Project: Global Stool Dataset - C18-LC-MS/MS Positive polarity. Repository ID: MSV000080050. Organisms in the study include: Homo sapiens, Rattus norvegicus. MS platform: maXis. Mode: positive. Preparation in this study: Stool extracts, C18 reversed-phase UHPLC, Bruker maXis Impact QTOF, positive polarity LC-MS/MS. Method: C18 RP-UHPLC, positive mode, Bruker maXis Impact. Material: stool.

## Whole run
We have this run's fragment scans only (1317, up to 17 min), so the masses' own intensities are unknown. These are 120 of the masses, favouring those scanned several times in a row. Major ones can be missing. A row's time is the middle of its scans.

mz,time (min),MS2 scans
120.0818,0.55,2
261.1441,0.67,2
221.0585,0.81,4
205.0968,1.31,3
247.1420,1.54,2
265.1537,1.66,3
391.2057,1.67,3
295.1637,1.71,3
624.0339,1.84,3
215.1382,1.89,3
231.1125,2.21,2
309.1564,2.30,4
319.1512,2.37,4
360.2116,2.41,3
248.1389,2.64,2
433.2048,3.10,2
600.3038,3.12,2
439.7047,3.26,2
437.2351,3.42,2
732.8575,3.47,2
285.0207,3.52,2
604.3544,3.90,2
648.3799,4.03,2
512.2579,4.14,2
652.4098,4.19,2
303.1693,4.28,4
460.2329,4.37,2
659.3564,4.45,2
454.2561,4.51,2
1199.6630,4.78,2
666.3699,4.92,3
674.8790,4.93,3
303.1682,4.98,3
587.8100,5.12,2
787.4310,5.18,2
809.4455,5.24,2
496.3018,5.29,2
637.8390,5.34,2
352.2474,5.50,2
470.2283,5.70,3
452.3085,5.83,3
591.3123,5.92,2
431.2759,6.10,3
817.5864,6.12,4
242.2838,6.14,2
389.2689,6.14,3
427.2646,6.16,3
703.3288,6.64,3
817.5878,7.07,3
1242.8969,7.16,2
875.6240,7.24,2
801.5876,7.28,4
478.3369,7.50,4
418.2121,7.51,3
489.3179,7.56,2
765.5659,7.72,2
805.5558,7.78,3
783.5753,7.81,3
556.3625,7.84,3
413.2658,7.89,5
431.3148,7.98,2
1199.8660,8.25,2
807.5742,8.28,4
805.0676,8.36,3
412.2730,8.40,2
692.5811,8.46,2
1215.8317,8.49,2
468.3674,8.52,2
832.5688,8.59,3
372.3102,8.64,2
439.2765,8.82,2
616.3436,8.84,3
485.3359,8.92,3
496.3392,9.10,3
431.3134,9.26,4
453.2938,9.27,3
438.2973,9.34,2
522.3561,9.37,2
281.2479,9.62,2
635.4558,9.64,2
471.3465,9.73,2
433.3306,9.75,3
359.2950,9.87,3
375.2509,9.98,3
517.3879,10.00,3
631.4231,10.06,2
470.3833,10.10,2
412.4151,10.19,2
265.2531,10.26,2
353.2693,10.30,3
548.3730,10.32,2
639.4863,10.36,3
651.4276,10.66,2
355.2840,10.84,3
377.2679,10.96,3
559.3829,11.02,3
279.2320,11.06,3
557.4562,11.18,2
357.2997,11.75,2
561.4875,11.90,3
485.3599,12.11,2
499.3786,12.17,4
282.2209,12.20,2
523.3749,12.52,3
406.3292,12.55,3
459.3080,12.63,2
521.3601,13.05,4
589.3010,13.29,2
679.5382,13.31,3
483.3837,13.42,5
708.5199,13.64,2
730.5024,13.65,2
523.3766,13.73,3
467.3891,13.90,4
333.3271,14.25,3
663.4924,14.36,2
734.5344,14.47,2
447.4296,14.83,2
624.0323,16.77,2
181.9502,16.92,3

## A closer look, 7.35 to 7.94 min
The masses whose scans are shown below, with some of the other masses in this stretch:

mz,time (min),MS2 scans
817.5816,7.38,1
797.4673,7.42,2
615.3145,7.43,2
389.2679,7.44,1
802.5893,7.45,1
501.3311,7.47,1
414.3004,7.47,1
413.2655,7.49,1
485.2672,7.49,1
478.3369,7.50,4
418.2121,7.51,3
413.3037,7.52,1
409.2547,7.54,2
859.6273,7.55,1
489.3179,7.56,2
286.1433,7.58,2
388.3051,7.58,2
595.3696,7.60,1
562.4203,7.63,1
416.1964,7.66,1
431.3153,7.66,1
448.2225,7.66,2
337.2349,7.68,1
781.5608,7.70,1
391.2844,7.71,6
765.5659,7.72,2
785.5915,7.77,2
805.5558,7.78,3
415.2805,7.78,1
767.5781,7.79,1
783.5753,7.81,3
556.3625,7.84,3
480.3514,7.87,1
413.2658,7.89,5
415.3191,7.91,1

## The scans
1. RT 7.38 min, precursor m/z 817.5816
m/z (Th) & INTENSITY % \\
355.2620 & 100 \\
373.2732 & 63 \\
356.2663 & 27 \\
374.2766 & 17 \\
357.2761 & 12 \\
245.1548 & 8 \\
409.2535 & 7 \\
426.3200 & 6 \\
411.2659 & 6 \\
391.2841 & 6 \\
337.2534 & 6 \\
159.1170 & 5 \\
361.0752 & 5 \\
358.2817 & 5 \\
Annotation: Ion formula C48H81O10+; adduct and structure open. Confidence 1.00.
Peak formulas, by exact mass: 159.1170 C12H15+; 337.2534 C24H33O+; 355.2620 C24H35O2+; 357.2761 C24H37O2+; 373.2732 C24H37O3+; 391.2841 C24H39O4+; 409.2535 C30H33O+; 411.2659 C30H35O+

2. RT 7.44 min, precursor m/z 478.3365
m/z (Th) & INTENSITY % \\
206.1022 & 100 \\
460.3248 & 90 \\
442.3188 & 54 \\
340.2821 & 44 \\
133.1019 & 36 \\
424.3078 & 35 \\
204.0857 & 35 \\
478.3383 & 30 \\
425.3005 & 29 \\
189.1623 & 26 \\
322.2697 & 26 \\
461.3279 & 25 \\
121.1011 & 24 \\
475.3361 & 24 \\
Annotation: Ion formula probably C24H48NO8+.

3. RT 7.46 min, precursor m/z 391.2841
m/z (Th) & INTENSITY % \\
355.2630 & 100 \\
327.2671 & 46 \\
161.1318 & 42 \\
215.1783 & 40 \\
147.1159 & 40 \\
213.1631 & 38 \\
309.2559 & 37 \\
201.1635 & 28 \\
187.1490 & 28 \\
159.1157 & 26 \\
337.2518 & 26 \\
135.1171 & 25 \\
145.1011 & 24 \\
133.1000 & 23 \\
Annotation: [M+H]+ of 12-Ketolithocholic acid (C24H38O4); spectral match. C1(O)CCC2(C)C(CCC3C2CC(=O)C2(C)C(C(C)CCC(=O)O)CCC32)C1.
Peak formulas, by exact mass: 133.1000 C10H13+; 135.1171 C10H15+; 145.1011 C11H13+; 147.1159 C11H15+; 159.1157 C12H15+; 161.1318 C12H17+; 201.1635 C15H21+; 213.1631 C16H21+; 215.1783 C16H23+; 309.2559 C23H33+; 327.2671 C23H35O+ loss of CH2O2 + H2O; 337.2518 C24H33O+ loss of 3 H2O; 355.2630 C24H35O2+ loss of 2 H2O

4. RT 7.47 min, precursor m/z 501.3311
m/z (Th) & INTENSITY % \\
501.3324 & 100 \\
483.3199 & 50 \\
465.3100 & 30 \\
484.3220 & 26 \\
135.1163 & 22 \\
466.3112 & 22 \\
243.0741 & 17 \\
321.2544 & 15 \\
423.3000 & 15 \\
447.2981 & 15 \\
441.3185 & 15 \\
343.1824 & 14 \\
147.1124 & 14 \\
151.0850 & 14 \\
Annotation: Ion formula probably C29H45N2O5+.

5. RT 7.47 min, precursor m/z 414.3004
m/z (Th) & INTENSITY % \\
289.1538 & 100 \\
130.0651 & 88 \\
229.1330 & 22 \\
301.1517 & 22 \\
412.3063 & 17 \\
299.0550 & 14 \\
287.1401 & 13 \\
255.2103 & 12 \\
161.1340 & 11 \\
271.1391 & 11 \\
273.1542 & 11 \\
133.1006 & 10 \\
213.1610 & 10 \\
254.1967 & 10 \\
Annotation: Ion formula probably C26H40NO3+.

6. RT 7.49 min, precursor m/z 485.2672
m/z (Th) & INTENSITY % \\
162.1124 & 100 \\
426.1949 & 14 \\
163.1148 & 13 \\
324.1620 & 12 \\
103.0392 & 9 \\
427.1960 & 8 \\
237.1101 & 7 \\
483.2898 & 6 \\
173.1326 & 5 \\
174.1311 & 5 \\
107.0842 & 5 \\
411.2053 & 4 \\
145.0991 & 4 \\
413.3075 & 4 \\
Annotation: Mass differences fit C3H9N to 426.1949. Fragments with one fitting formula: 173.1326 C13H17+, 162.1124 C7H16NO3+, 103.0392 C4H7O3+.

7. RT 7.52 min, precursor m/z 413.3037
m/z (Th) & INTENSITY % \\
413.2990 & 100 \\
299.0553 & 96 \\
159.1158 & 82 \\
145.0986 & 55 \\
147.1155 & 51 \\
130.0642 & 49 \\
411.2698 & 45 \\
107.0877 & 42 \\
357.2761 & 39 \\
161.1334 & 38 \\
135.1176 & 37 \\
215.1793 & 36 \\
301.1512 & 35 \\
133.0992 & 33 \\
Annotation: Fragments with one fitting formula: 159.1158 C12H15+, 130.0642 C9H8N+. Often a marker: 130.0642 (indole methylene); isomers are possible.

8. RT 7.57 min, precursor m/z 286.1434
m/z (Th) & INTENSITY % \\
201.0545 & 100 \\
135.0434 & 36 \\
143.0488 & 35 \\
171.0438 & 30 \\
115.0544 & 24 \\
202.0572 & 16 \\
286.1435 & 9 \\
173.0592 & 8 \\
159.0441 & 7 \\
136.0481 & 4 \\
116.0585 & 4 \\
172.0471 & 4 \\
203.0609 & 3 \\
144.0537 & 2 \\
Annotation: Neutral formula C17H19NO3 ([M+H]+); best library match Piperine, SMILES O=C(C=CC=Cc1ccc2c(c1)OCO2)N1CCCCC1.
Peak formulas, by exact mass: 115.0544 C9H7+; 135.0434 C8H7O2+; 143.0488 C10H7O+; 159.0441 C10H7O2+; 171.0438 C11H7O2+; 173.0592 C11H9O2+ from *C=CC=Cc1ccc2c(c1)OCO2; 201.0545 C12H9O3+ from *C(=O)C=CC=Cc1ccc2c(c1)OCO2; 286.1435 C17H20NO3+ (precursor)

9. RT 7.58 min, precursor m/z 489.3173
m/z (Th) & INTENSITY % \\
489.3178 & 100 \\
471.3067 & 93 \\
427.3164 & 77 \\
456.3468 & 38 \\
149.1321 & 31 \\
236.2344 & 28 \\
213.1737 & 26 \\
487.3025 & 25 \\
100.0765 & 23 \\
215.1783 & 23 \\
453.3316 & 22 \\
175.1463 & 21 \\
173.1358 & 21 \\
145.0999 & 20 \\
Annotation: Ion formula probably C27H46NaO6+.

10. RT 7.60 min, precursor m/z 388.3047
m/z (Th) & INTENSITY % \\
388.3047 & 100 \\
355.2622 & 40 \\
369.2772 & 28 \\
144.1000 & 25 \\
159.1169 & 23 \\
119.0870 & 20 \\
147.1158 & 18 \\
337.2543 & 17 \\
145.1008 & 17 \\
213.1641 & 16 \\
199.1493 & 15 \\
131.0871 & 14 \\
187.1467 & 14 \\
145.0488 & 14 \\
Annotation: Fragments with one fitting formula: 159.1169 C12H15+, 147.1158 C11H15+, 145.1008 C11H13+.

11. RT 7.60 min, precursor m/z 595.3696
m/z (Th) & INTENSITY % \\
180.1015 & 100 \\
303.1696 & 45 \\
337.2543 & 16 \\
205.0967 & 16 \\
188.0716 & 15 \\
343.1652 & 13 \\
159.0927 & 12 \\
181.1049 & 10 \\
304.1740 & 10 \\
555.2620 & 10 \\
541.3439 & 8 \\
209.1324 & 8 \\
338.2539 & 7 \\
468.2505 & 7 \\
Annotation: [M+H]+ of C35H50N2O6; a weak lead is Trp-CA, CC(CCC(=O)NC(Cc1c[nH]c2ccccc12)C(=O)O)C1CCC2C3C(O)CC4CC(O)CCC4(C)C3CC(O)C12C or something close to it. A better scan would help confirm this. Confidence 0.62.
Possible structures for C35H50N2O6 [M+H]+ (probability): Trp-CA, CC(CCC(=O)NC(Cc1c[nH]c2ccccc12)C(=O)O)C1CCC2C3C(O)CC4CC(O)CCC4(C)C3CC(O)C12C: 0.23; CC(CCC(=O)n1cc(CC(N)C(=O)O)c2ccccc21)C1CCC2C3C(O)CC4CC(O)CCC4(C)C3CC(O)C12C: 0.05; CC(CCC(=O)NCCCN1C(=O)c2ccccc2C1=O)C1CCC2C3C(O)CC4CC(O)CCC4(C)C3CC(O)C12C: 0.03; not listed: 0.69
Peak formulas, by exact mass: 180.1015 C10H14NO2+; 205.0967 C11H13N2O2+; 209.1324 C16H17+; 303.1696 C17H23N2O3+; 338.2539 C16H36NO6+; 343.1652 C19H23N2O4+; 541.3439 C35H45N2O3+ loss of 3 H2O

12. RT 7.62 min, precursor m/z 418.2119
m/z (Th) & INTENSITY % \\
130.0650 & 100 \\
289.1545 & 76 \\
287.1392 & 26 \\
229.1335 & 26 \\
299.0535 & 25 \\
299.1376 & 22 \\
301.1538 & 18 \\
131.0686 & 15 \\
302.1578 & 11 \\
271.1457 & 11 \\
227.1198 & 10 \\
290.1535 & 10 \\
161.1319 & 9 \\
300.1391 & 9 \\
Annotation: C25H28N3O3+; most likely C25H27N3O3 as [M+H]+. No structure assigned. Confidence 0.81.
Peak formulas, by exact mass: 130.0650 C9H8N+; 161.1319 C12H17+; 229.1335 C14H17N2O+; 287.1392 C16H19N2O3+; 289.1545 C16H21N2O3+; 290.1535 C20H20NO+; 299.1376 C17H19N2O3+; 301.1538 C17H21N2O3+

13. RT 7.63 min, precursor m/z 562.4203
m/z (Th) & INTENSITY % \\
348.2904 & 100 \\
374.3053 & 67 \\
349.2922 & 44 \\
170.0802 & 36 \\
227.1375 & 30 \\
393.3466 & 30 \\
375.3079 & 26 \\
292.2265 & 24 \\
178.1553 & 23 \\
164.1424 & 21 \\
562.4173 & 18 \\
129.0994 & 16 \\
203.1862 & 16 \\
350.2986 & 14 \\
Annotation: Tentative formulas, best first: C32H56N3O5+ 0.24. Fragments with one fitting formula: 164.1424 C11H18N+.

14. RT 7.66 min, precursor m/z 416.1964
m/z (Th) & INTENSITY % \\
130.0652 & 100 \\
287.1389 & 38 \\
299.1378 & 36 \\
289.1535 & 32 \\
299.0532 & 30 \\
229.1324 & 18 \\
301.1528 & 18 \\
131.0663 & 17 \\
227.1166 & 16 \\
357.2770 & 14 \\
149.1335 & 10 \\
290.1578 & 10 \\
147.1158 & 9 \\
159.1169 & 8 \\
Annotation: Ion formula probably C25H26N3O3+. Confidence 0.54.
Possible structures for C25H25N3O3 [M+H]+ (probability): Aszonalenin A, C=CC(C)(C)C12CC3C(O)=Nc4ccccc4C(=O)N3C1N(C(C)=O)c1ccccc12: 0.15; not listed: 0.85
Peak formulas, by exact mass: 130.0652 C9H8N+; 147.1158 C11H15+; 159.1169 C12H15+; 227.1166 C14H15N2O+; 229.1324 C14H17N2O+; 287.1389 C16H19N2O3+; 289.1535 C16H21N2O3+; 299.1378 C17H19N2O3+; 301.1528 C17H21N2O3+

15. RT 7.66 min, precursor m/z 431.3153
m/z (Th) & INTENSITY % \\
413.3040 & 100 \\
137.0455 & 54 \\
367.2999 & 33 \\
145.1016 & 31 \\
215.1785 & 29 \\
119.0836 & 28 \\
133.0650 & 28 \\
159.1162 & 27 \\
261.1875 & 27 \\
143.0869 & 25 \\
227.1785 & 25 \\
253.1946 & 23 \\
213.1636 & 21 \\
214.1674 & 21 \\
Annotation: Ion formula C27H43O4+; adduct and structure open. Confidence 1.00.
Peak formulas, by exact mass: 133.0650 C9H9O+; 145.1016 C11H13+; 159.1162 C12H15+; 213.1636 C16H21+; 215.1785 C16H23+; 227.1785 C17H23+; 253.1946 C19H25+; 367.2999 C26H39O+ loss of CH2O2 + H2O; 413.3040 C27H41O3+ loss of H2O

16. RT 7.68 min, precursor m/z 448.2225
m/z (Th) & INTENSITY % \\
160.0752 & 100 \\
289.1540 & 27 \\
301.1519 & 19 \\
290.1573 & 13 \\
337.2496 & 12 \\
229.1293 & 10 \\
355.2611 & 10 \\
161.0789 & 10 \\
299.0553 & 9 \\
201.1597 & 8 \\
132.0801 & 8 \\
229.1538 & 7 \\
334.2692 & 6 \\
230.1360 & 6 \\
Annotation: Ion formula probably C26H30N3O4+. Confidence 0.67.
Peak formulas, by exact mass: 132.0801 C9H10N+; 160.0752 C10H10NO+; 201.1597 C10H21N2O2+; 229.1538 C11H21N2O3+; 289.1540 C16H21N2O3+

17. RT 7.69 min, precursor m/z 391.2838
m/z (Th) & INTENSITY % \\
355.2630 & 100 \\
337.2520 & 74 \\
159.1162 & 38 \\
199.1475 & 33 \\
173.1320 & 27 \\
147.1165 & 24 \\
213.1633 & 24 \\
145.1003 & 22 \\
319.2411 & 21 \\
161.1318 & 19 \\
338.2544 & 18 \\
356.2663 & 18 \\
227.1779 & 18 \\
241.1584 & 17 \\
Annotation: Ion formula C24H39O4+; adduct and structure open. Possibly formed in the source. Confidence 1.00.
Peak formulas, by exact mass: 145.1003 C11H13+; 147.1165 C11H15+; 159.1162 C12H15+; 161.1318 C12H17+; 173.1320 C13H17+; 199.1475 C15H19+; 213.1633 C16H21+; 227.1779 C17H23+; 319.2411 C24H31+; 337.2520 C24H33O+ loss of 3 H2O; 355.2630 C24H35O2+ loss of 2 H2O

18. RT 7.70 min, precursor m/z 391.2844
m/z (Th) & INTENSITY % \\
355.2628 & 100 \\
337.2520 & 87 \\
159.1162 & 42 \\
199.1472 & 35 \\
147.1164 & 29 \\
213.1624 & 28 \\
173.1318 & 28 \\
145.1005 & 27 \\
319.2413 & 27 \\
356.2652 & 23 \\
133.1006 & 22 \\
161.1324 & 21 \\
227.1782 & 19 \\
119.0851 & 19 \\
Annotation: Ion formula C24H39O4+; adduct and structure open. Possibly formed in the source. Confidence 1.00.
Peak formulas, by exact mass: 119.0851 C9H11+; 133.1006 C10H13+; 145.1005 C11H13+; 147.1164 C11H15+; 159.1162 C12H15+; 161.1324 C12H17+; 173.1318 C13H17+; 199.1472 C15H19+; 213.1624 C16H21+; 227.1782 C17H23+; 319.2413 C24H31+; 337.2520 C24H33O+ loss of 3 H2O; 355.2628 C24H35O2+ loss of 2 H2O

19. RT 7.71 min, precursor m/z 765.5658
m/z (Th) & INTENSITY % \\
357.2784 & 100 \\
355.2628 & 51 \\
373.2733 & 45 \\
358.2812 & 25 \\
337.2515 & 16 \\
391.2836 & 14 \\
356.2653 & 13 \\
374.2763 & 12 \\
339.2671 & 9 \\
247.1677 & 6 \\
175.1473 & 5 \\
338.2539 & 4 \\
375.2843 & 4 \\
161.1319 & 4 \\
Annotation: Ion formula probably C48H77O7+. Confidence 0.76.
Peak formulas, by exact mass: 175.1473 C13H19+; 247.1677 C16H23O2+; 337.2515 C24H33O+; 339.2671 C24H35O+; 355.2628 C24H35O2+; 357.2784 C24H37O2+; 373.2733 C24H37O3+; 391.2836 C24H39O4+

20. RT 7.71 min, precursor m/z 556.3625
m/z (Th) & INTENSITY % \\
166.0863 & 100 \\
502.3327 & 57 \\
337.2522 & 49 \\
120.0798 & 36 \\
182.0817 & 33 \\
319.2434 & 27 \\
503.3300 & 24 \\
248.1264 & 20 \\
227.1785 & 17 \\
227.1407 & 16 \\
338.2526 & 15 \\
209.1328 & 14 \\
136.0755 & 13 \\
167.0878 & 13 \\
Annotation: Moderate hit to Phe-CA, C(CC(C)C1CCC2C3C(O)CC4CC(O)CCC4(C)C3CC(O)C12C)C(=O)NC(Cc1ccccc1)C(=O)O; C33H49NO6 as [M+H]+. The formula is firmer than the structure.
Peak formulas, by exact mass: 120.0798 C8H10N+; 166.0863 C9H12NO2+; 209.1328 C16H17+; 227.1785 C17H23+; 248.1264 C14H18NO3+; 337.2522 C24H33O+; 502.3327 C33H44NO3+ loss of 3 H2O

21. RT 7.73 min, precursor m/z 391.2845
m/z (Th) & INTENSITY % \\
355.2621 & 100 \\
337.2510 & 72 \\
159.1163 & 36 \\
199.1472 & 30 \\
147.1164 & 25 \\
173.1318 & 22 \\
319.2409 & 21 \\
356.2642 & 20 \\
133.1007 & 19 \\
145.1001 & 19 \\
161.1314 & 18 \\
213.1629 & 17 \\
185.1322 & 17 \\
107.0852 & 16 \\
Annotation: Ion formula C24H39O4+; adduct and structure open. Confidence 1.00. Class: Steroids and steroid derivatives. Possibly formed in the source.
Peak formulas, by exact mass: 107.0852 C8H11+; 133.1007 C10H13+; 145.1001 C11H13+; 147.1164 C11H15+; 159.1163 C12H15+; 161.1314 C12H17+; 173.1318 C13H17+; 185.1322 C14H17+; 199.1472 C15H19+; 213.1629 C16H21+; 319.2409 C24H31+; 337.2510 C24H33O+ loss of 3 H2O; 355.2621 C24H35O2+ loss of 2 H2O

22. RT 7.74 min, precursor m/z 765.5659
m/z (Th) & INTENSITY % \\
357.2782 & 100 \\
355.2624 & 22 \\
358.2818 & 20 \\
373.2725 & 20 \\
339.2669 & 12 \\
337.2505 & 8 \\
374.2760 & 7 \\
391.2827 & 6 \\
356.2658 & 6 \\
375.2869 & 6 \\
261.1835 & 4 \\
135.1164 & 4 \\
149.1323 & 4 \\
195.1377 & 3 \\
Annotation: Ion formula probably C48H77O7+. Confidence 0.76.
Peak formulas, by exact mass: 337.2505 C24H33O+; 339.2669 C24H35O+; 355.2624 C24H35O2+; 357.2782 C24H37O2+; 373.2725 C24H37O3+; 375.2869 C24H39O3+; 391.2827 C24H39O4+

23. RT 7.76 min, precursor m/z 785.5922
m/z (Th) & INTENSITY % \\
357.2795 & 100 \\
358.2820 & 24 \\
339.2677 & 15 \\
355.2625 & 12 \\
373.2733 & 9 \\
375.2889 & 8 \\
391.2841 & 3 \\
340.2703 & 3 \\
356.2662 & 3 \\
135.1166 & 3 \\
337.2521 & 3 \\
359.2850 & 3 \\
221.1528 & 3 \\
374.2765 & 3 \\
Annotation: Ion formula C48H81O8+; adduct and structure open. Confidence 1.00. Class: Steroids and steroid derivatives.
Peak formulas, by exact mass: 339.2677 C24H35O+; 355.2625 C24H35O2+; 357.2795 C24H37O2+; 373.2733 C24H37O3+; 375.2889 C24H39O3+

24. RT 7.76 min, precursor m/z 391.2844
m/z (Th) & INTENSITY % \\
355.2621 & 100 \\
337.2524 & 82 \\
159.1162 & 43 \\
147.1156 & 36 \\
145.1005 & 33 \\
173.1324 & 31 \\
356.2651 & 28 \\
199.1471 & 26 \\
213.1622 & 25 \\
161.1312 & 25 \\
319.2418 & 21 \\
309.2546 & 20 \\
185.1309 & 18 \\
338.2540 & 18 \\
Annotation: Ion formula C24H39O4+; adduct and structure open. Possibly formed in the source. Confidence 1.00.
Peak formulas, by exact mass: 145.1005 C11H13+; 147.1156 C11H15+; 159.1162 C12H15+; 161.1312 C12H17+; 173.1324 C13H17+; 199.1471 C15H19+; 213.1622 C16H21+; 319.2418 C24H31+; 337.2524 C24H33O+ loss of 3 H2O; 355.2621 C24H35O2+ loss of 2 H2O

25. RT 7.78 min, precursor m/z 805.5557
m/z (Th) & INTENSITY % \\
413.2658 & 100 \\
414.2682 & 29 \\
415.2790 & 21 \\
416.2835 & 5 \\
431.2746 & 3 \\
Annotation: C48H78NaO8+; most likely C48H78O8 as [M+Na]+. No structure assigned. This ion alone may not settle the call. Confidence 0.74.
Peak formulas, by exact mass: 415.2790 C24H40NaO4+

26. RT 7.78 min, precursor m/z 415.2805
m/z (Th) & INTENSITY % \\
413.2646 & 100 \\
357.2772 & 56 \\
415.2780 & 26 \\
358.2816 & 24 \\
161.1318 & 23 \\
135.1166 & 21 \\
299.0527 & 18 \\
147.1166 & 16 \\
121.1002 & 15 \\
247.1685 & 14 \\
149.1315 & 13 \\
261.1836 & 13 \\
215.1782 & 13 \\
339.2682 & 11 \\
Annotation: Ion formula C24H40NaO4+; adduct and structure open. Confidence 1.00.
Peak formulas, by exact mass: 121.1002 C9H13+; 135.1166 C10H15+; 147.1166 C11H15+; 149.1315 C11H17+; 161.1318 C12H17+; 215.1782 C16H23+; 247.1685 C16H23O2+; 261.1836 C17H25O2+; 339.2682 C24H35O+; 415.2780 C24H40NaO4+ (precursor)

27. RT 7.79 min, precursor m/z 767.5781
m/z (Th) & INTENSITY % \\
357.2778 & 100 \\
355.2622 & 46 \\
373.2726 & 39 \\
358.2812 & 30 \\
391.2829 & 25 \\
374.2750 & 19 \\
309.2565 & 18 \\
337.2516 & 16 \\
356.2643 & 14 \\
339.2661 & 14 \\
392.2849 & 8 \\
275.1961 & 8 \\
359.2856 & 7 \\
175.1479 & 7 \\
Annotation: [M+H]+ of C48H78O7; a weak lead is CC(CCC(=O)OC1CCC2(C)C(C1)CC(O)C1C2CCC2(C)C(C(C)CCC(=O)O)CCC12)C1CCC2C3C(O)CC4CC(O)CCC4(C)C3CCC12C or something close to it. Confidence 0.52. Class: Steroids and steroid derivatives.
Possible structures for C48H78O7 [M+H]+ (probability): CC(CCC(=O)OC1CCC2(C)C(CCC3C2CC(O)C2(C)C(C(C)CCC(=O)O)CCC32)C1)C1CCC2C3CCC4CC(O)CCC4(C)C3CC(O)C12C: 0.10; CC(CCC(=O)OC1CCC2(C)C(C1)CC(O)C1C2CCC2(C)C(C(C)CCC(=O)O)CCC12)C1CCC2C3C(O)CC4CC(O)CCC4(C)C3CCC12C: 0.10; CC(CCC(=O)O)C1CCC2C3C(O)CC4CC(OC(=O)CCC(C)C5CCC6C7CCC8CC(O)CCC8(C)C7CC(O)C56C)CCC4(C)C3CCC12C: 0.04; CC(CCC(=O)OC1CCC2(C)C(CCC3C2CC(O)C2(C)C(C(C)CCC(=O)O)CCC32)C1)C1CCC2C3C(O)CC4CC(O)CCC4(C)C3CCC12C: 0.03; not listed: 0.73
Peak formulas, by exact mass: 175.1479 C13H19+; 309.2565 C23H33+; 337.2516 C24H33O+; 339.2661 C24H35O+; 355.2622 C24H35O2+; 357.2778 C24H37O2+; 373.2726 C24H37O3+; 391.2829 C24H39O4+

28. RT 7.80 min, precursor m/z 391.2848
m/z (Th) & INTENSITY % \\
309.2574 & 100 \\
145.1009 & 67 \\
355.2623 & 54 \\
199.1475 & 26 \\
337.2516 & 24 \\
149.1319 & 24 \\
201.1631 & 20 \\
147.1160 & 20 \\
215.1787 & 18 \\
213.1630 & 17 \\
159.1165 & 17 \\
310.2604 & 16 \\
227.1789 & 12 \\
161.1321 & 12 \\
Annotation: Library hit: 12-Ketolithocholic acid; C24H38O4; [M+H]+; C1C(=O)C2(C)C(C(C)CCC(=O)O)CCC2C2CCC3CC(O)CCC3(C)C12.
Peak formulas, by exact mass: 145.1009 C11H13+; 147.1160 C11H15+; 149.1319 C11H17+; 159.1165 C12H15+; 161.1321 C12H17+; 199.1475 C15H19+; 201.1631 C15H21+; 213.1630 C16H21+; 215.1787 C16H23+; 227.1789 C17H23+; 309.2574 C23H33+; 337.2516 C24H33O+ loss of 3 H2O; 355.2623 C24H35O2+ loss of 2 H2O

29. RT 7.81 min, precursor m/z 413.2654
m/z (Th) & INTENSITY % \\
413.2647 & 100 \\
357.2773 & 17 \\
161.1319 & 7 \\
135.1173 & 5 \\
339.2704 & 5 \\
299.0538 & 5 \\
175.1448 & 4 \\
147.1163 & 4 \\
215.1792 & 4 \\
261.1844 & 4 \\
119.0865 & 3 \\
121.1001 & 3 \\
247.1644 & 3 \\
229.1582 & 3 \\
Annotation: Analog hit: Deoxycholic acid | CC(CCC(=O)O)C1CCC2C3CCC4CC(O)CCC4(C)C3CC(O)C12C | [M+Na]+ | delta -2.0157 | -H2. That gives C24H38O4 ([M+Na]+). The formula is firmer than the structure.
Peak formulas, by exact mass: 121.1001 C9H13+; 135.1173 C10H15+; 147.1163 C11H15+; 161.1319 C12H17+; 215.1792 C16H23+; 229.1582 C16H21O+; 261.1844 C17H25O2+; 413.2647 C24H38NaO4+ (precursor)

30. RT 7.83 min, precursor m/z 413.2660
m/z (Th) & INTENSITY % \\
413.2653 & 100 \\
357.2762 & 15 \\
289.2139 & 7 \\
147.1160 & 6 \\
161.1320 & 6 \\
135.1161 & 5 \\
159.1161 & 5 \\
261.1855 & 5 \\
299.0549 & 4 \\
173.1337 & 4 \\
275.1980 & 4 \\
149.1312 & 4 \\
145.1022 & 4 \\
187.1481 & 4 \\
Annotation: Ion formula probably C24H38NaO4+. Confidence 0.74.
Peak formulas, by exact mass: 135.1161 C10H15+; 147.1160 C11H15+; 149.1312 C11H17+; 159.1161 C12H15+; 161.1320 C12H17+; 187.1481 C14H19+; 261.1855 C17H25O2+; 275.1980 C16H28NaO2+; 413.2653 C24H38NaO4+ (precursor)

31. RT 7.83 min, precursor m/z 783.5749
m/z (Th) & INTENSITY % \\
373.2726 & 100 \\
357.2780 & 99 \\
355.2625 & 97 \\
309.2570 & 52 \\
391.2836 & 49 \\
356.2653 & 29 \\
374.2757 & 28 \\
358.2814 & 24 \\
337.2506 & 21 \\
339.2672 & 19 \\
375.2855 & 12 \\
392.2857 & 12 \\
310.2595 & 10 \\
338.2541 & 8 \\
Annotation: Comes out with scan 25, and the two masses fit one molecule, C48H78O8, as [M+Na]+ there and [M+H]+ here. That would make the ion C48H79O8+.
Possible structures for C48H78O8 [M+H]+ (probability): CC(CCC(=O)OC1CCC2(C)C(C1)CC(O)C1C2CC(O)C2(C)C(C(C)CCC(=O)O)CCC12)C1CCC2C3CCC4CC(O)CCC4(C)C3CC(O)C12C: 0.29; CC(CCC(=O)O)C1CCC2C3C(O)CC4CC(OC(=O)CCC(C)C5CCC6C7C(O)CC8CC(O)CCC8(C)C7CC(O)C56C)CCC4(C)C3CCC12C: 0.14; CC(CCC(=O)OC1CCC2(C)C(C1)CC(O)C1C2CC(O)C2(C)C(C(C)CCC(=O)O)CCC12)C1CCC2C3C(O)CC4CC(O)CCC4(C)C3CCC12C: 0.04; not listed: 0.53
Peak formulas, by exact mass: 309.2570 C23H33+; 337.2506 C24H33O+; 339.2672 C24H35O+; 355.2625 C24H35O2+; 357.2780 C24H37O2+; 373.2726 C24H37O3+; 391.2836 C24H39O4+

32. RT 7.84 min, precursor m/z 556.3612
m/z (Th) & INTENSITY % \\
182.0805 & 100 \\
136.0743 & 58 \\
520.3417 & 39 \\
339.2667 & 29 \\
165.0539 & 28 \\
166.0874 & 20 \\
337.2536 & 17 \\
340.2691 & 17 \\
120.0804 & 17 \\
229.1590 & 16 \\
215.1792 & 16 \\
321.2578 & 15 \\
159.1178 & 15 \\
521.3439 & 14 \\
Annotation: Likely Tyr-DCA, CC(CCC(=O)NC(Cc1ccc(O)cc1)C(=O)O)C1CCC2C3CCC4CC(O)CCC4(C)C3CC(O)C12C or a close isomer (C33H49NO6, [M+H]+). Confidence 0.89.
Possible structures for C33H49NO6 [M+H]+ (probability): Tyr-DCA, CC(CCC(=O)NC(Cc1ccc(O)cc1)C(=O)O)C1CCC2C3CCC4CC(O)CCC4(C)C3CC(O)C12C: 0.34; Tyr-CDCA, CC(CCC(=O)NC(Cc1ccc(O)cc1)C(=O)O)C1CCC2C3C(O)CC4CC(O)CCC4(C)C3CCC12C: 0.05; not listed: 0.61
Peak formulas, by exact mass: 120.0804 C8H10N+; 165.0539 C9H9O3+; 182.0805 C9H12NO3+; 215.1792 C16H23+; 229.1590 C16H21O+; 321.2578 C24H33+; 337.2536 C24H33O+; 339.2667 C24H35O+; 520.3417 C33H46NO4+ loss of 2 H2O

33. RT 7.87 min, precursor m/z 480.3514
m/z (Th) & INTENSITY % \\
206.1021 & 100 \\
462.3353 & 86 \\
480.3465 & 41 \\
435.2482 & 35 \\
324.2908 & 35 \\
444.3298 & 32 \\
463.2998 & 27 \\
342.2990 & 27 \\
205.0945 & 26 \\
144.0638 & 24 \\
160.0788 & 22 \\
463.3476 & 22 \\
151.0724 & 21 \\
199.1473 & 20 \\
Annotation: Mass differences fit 2 H2O to 444.3298.

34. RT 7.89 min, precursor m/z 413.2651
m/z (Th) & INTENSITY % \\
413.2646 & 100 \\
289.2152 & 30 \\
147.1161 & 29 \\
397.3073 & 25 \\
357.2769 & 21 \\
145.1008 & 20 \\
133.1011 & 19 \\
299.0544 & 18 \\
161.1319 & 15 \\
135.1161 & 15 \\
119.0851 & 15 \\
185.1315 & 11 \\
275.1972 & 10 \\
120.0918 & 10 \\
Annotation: Likely CC(CCC(=O)O)C1CCC2C3CC(=O)C4CC(O)CCC4(C)C3CCC12C or a close isomer (C24H38O4, [M+Na]+). Confidence 0.83.
Peak formulas, by exact mass: 119.0851 C9H11+; 133.1011 C10H13+; 135.1161 C10H15+; 145.1008 C11H13+; 147.1161 C11H15+; 161.1319 C12H17+; 185.1315 C14H17+; 275.1972 C16H28NaO2+; 289.2152 C19H29O2+; 413.2646 C24H38NaO4+ (precursor)

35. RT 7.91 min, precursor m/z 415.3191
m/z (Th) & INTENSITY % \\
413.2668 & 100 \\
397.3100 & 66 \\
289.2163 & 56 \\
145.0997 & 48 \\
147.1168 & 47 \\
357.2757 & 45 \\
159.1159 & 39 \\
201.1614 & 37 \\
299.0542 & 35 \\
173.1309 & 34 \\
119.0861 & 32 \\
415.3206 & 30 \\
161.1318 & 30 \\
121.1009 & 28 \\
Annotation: Ion formula C27H43O3+; adduct and structure open. Confidence 1.00. Class: Steroids and steroid derivatives.
Peak formulas, by exact mass: 119.0861 C9H11+; 121.1009 C9H13+; 147.1168 C11H15+; 159.1159 C12H15+; 161.1318 C12H17+; 289.2163 C19H29O2+; 397.3100 C27H41O2+ loss of H2O; 415.3206 C27H43O3+ (precursor)

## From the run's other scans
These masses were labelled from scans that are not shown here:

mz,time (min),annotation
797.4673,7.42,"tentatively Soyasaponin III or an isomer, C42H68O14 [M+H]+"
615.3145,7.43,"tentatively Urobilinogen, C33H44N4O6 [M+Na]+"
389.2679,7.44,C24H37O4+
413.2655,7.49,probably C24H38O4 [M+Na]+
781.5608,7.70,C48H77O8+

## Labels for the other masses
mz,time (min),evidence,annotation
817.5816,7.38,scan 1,C48H81O10+
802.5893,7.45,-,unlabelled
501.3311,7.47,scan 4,tentatively C29H45N2O5+
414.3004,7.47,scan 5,tentatively C26H40NO3+
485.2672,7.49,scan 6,unlabelled
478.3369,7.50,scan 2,tentatively C24H48NO8+
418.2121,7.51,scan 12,probably C25H27N3O3 [M+H]+
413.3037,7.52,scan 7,unlabelled
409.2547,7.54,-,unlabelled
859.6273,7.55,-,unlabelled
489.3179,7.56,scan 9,tentatively C27H46NaO6+
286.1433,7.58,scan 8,"putatively Piperine, C17H19NO3 [M+H]+"
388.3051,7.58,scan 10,unlabelled
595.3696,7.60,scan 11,"tentatively Trp-CA or an isomer, C35H50N2O6 [M+H]+"
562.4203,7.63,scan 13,unlabelled
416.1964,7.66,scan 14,tentatively C25H26N3O3+
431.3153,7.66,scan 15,C27H43O4+
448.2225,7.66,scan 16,tentatively C26H30N3O4+
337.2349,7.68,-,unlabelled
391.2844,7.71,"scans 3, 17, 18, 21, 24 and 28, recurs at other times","putatively 12-Ketolithocholic acid, C24H38O4 [M+H]+ (perhaps background, or a peak's tail)"
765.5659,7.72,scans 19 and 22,tentatively C48H77O7+
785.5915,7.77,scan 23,C48H81O8+
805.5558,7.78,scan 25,probably C48H78O8 [M+Na]+
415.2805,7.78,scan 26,C24H40NaO4+
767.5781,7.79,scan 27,"tentatively CC(CCC(=O)OC1CCC2(C)C(C1)CC(O)C1C2CCC2(C)C(C(C)CCC(=O)O)CCC12)C1CCC2C3C(O)CC4CC(O)CCC4(C)C3CCC12C or an isomer, C48H78O7 [M+H]+"
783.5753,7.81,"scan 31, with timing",probably [M+H]+ of the molecule that gives 805.5558 (C48H78O8)
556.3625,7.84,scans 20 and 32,"likely Tyr-DCA or an isomer, C33H49NO6 [M+H]+"
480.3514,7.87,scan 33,unlabelled
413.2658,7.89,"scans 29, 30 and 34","likely CC(CCC(=O)O)C1CCC2C3CC(=O)C4CC(O)CCC4(C)C3CCC12C or an isomer, C24H38O4 [M+Na]+"
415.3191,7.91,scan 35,C27H43O3+

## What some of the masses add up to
- At 7.78 min, 2 masses probably come from one molecule, C48H78O8: 805.5558 [M+Na]+ and 783.5753 [M+H]+.